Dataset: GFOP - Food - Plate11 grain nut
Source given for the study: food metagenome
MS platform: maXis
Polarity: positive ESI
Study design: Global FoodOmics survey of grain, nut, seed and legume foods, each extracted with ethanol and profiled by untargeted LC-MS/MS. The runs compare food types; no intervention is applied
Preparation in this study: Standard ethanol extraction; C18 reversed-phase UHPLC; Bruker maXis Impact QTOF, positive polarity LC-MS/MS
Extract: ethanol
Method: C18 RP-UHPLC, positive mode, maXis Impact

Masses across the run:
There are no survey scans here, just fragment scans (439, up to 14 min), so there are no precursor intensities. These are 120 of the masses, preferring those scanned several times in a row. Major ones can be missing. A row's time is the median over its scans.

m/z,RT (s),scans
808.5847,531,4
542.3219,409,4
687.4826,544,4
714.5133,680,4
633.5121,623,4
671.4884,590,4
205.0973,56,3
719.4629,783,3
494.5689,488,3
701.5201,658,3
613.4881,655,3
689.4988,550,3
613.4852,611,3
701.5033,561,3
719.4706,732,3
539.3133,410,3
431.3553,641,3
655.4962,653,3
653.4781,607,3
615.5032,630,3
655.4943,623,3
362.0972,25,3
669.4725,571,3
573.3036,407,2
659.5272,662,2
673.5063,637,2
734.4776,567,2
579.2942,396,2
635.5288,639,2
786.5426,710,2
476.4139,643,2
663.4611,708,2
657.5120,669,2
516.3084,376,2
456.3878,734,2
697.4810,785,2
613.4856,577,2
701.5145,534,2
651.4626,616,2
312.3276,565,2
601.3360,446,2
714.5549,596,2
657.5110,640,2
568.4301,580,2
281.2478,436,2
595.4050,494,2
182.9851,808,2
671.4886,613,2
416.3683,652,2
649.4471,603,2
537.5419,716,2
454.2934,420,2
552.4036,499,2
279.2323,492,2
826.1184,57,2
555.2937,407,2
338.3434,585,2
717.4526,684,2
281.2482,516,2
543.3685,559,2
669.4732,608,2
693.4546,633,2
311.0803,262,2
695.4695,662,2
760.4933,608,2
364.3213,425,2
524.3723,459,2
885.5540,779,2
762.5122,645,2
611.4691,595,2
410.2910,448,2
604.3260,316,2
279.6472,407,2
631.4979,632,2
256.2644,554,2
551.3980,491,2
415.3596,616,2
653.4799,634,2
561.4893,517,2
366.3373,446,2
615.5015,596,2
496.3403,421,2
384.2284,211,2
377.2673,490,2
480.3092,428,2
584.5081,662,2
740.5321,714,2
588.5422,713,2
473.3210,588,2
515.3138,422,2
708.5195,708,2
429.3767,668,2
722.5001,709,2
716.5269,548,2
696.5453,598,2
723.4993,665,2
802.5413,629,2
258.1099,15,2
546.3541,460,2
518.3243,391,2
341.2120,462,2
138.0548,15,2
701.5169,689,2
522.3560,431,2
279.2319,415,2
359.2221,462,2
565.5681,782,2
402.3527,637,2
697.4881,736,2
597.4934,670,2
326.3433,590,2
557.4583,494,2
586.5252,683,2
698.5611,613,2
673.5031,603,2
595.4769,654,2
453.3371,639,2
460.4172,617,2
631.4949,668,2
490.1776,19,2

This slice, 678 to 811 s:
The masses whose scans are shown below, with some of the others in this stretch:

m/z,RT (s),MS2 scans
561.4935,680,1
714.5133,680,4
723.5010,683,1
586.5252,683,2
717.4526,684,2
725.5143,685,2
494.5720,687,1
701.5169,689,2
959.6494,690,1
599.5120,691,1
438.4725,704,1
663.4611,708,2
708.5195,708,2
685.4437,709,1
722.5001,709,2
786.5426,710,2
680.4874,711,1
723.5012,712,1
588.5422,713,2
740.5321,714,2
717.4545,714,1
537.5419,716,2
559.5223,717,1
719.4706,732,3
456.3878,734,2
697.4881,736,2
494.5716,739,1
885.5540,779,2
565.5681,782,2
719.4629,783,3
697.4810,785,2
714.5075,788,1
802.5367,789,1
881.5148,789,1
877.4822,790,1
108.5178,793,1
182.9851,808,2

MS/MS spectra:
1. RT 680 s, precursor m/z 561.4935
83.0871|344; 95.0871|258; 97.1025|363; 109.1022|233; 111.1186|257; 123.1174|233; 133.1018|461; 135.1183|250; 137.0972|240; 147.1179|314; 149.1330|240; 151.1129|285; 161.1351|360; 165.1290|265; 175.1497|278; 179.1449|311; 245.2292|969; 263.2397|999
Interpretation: Low-mass fragments fit 151.1129 C10H15O+, 149.1330 C11H17+, 147.1179 C11H15+, 137.0972 C9H13O+, 133.1018 C10H13+, 123.1174 C9H15+, 109.1022 C8H13+.

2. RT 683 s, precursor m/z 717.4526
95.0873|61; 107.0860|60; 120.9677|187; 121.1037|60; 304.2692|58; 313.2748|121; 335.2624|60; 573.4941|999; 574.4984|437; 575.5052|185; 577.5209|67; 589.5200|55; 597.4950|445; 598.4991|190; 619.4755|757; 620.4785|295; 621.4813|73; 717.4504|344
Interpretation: Precursor loses H3PO4 to 619.4755. Low-mass fragments fit 107.0860 C8H11+.

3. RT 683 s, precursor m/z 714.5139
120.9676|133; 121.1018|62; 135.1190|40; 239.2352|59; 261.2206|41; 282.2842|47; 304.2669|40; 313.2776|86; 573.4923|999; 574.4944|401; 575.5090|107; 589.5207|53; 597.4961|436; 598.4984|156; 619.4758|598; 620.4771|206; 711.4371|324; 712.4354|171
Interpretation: Tentative composition C39H72NO10+. The call may need more than this one scan. Estimated probability 0.51.
Peaks: 619.4758 = C34H67O9+ loss of C5H5NO; 589.5207 = C38H69O4+; 573.4923 = C37H65O4+; 261.2206 = C18H29O+; 121.1018 = C9H13+

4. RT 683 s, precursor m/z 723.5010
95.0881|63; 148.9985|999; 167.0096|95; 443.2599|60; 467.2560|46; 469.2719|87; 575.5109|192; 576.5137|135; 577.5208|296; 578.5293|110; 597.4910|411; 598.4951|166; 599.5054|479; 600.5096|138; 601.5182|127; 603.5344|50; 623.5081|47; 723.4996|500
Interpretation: Tentative composition C41H72O8P+. The call may need more than this one scan. Estimated probability 0.51.
Possible structures for C41H71O8P [M+H]+ (probability): CCC=CCC=CCC=CCCCCCCCC(=O)OC(COC(=O)CCCCCCCC=CCC=CCCCCC)COP(=O)(O)OCC: 15%; something else: 85%
Peaks: 723.4996 = precursor; 623.5081 = C41H67O4+; 603.5344 = C39H71O4+; 601.5182 = C39H69O4+; 599.5054 = C39H67O4+; 597.4910 = C39H65O4+; 577.5208 = C37H69O4+; 576.5137 = C37H68O4+•; 469.2719 = C25H42O6P+; 467.2560 = C25H40O6P+

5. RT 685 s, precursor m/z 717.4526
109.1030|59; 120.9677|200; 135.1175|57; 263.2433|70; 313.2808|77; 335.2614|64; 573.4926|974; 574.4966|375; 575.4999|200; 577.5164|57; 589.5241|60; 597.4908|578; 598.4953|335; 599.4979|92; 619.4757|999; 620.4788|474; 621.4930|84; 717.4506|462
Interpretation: Precursor loses H3PO4 to 619.4757. Low-mass fragments fit 135.1175 C10H15+.

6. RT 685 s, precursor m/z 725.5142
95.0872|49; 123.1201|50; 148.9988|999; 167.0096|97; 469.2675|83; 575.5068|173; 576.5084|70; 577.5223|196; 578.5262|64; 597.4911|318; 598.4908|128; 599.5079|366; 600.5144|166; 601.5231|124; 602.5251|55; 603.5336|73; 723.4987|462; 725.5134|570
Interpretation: C39H75NaO8P+; most likely C39H75O8P as [M+Na]+. No structure assigned.

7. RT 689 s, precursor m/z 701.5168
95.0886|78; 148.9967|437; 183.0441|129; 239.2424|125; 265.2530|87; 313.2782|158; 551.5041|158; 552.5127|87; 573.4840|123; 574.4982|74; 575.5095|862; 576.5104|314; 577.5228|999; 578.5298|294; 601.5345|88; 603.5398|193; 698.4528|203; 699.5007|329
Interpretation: Tentatively CCCCCC=CCC=CCCCCCCCC(=O)OCC(COP(=O)(O)OCC)OC(=O)CCCCCCCCCCCCCCC or a related isomer (C39H73O8P, [M+H]+). Estimated probability 0.53. Class: Glycerophospholipids.
Peaks: 603.5398 = C39H71O4+ loss of H3PO4; 601.5345 = C36H74O4P+ loss of C3O4; 577.5228 = C37H69O4+; 551.5041 = C35H67O4+; 265.2530 = C18H33O+; 183.0441 = C12H7O2+

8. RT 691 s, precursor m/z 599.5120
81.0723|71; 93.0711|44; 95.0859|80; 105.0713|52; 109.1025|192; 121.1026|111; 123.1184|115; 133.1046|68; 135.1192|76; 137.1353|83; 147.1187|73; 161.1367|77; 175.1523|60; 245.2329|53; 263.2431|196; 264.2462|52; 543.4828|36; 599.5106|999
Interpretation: Low-mass fragments fit 95.0859 C7H11+, 93.0711 C7H9+.

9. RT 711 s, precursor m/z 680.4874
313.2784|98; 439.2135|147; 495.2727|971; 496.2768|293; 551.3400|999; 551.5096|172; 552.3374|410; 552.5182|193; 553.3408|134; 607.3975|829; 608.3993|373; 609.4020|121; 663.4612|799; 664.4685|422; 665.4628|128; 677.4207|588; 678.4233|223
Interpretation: Precursor loses NH3 to 663.4612. Formula candidates: C42H66NO6+ 0.31.

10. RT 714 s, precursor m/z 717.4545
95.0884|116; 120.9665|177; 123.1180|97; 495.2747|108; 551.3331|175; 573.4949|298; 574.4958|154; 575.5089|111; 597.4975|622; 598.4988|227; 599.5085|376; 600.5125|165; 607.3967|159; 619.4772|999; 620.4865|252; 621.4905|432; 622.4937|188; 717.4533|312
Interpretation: Precursor loses H3PO4 to 619.4772. Low-mass fragments fit 123.1180 C9H15+.

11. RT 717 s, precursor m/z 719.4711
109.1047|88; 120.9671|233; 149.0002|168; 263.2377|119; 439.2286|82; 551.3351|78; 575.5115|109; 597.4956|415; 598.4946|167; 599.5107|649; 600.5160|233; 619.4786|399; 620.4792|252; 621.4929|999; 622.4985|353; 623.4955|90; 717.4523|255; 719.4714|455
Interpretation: Precursor loses H3PO4 to 621.4929.

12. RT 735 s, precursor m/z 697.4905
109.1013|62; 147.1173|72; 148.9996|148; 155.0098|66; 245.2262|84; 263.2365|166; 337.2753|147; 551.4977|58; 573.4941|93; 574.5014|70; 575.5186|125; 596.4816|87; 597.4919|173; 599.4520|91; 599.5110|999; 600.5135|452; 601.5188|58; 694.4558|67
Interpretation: Low-mass fragments fit 147.1173 C11H15+, 109.1013 C8H13+.

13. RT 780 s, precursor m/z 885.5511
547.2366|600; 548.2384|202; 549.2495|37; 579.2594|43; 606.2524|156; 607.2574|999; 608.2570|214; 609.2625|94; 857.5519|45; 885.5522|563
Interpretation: C55H73N4O6+; most likely C55H72N4O6 as [M+H]+. No structure assigned. Estimated probability 0.90. Class: Tetrapyrroles and derivatives.
Peaks: 885.5522 = precursor; 607.2574 = C35H35N4O6+; 606.2524 = C35H34N4O6+•; 579.2594 = C34H35N4O5+; 547.2366 = C33H31N4O4+

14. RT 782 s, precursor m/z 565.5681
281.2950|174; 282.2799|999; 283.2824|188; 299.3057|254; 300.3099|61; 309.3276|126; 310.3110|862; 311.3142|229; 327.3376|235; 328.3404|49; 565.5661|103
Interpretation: [M+H]+ of C36H72N2O2; probably N-[2-(hexadecanoylamino)ethyl]octadecanamide, CCCCCCCCCCCCCCCCCC(=O)NCCNC(=O)CCCCCCCCCCCCCCC or a near isomer. Estimated probability 0.73. Class: Fatty Acyls.
Peaks: 565.5661 = precursor; 327.3376 = C20H43N2O+; 310.3110 = C20H40NO+; 309.3276 = C20H41N2+; 299.3057 = C18H39N2O+; 282.2799 = C18H36NO+; 281.2950 = C18H37N2+

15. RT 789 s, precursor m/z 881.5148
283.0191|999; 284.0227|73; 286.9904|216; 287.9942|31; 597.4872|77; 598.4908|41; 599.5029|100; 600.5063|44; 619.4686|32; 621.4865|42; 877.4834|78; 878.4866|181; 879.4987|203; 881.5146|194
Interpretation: C45H79NaO13P+; most likely C45H79O13P as [M+Na]+. No structure assigned. Estimated probability 0.89. Class: Glycerophospholipids. This scan alone may not settle the call.
Peaks: 881.5146 = precursor; 283.0191 = C6H13NaO9P+

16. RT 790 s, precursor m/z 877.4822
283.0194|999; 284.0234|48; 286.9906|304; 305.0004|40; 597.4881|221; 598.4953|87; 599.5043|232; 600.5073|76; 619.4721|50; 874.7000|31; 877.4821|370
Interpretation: A weak lead: PI 36:6, C45H75O13P, [M+Na]+. Estimated probability 0.53.
Peaks: 877.4821 = precursor; 283.0194 = C6H13NaO9P+

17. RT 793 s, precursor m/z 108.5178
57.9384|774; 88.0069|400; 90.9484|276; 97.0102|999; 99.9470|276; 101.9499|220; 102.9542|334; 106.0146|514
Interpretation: Reads as inorganic or metal-containing ion. This scan alone may not settle the call. Estimated probability 0.76.

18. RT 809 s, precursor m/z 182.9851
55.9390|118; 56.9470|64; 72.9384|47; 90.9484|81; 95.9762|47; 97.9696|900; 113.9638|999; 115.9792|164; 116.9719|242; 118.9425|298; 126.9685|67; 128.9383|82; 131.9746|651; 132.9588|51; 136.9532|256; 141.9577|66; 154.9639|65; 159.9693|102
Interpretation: Reads as inorganic or metal-containing ion. Estimated probability 0.80.

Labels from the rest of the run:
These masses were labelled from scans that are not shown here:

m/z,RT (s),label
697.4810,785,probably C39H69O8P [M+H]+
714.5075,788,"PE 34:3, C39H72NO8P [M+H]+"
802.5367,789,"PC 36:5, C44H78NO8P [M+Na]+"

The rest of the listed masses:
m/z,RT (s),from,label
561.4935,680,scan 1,unlabelled
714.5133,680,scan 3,tentatively C39H72NO10+
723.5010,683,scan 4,tentatively C41H72O8P+
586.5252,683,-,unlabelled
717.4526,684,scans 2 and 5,unlabelled
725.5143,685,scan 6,probably C39H75O8P [M+Na]+
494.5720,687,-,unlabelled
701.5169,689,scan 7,"tentatively CCCCCC=CCC=CCCCCCCCC(=O)OCC(COP(=O)(O)OCC)OC(=O)CCCCCCCCCCCCCCC or an isomer, C39H73O8P [M+H]+"
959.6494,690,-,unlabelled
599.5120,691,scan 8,unlabelled
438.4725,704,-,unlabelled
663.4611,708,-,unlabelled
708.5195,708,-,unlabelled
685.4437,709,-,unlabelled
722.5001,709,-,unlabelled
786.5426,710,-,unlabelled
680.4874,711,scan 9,unlabelled
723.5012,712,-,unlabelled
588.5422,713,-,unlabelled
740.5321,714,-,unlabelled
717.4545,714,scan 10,unlabelled
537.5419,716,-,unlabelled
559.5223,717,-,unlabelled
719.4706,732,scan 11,unlabelled
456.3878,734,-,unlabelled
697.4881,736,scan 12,unlabelled
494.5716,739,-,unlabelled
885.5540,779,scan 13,probably C55H72N4O6 [M+H]+
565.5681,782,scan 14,"likely N-[2-(hexadecanoylamino)ethyl]octadecanamide or an isomer, C36H72N2O2 [M+H]+, usually a lab contaminant"
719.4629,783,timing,probably [M+Na]+ of the molecule that gives 697.4810 (C39H69O8P)
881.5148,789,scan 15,probably C45H79O13P [M+Na]+
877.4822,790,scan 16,"tentatively PI 36:6, C45H75O13P [M+Na]+"
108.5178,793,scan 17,probably an inorganic or metal-containing ion
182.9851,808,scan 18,probably an inorganic or metal-containing ion

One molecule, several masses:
- At 785 s, 2 masses probably come from one molecule, C39H69O8P: 697.4810 [M+H]+ and 719.4629 [M+Na]+.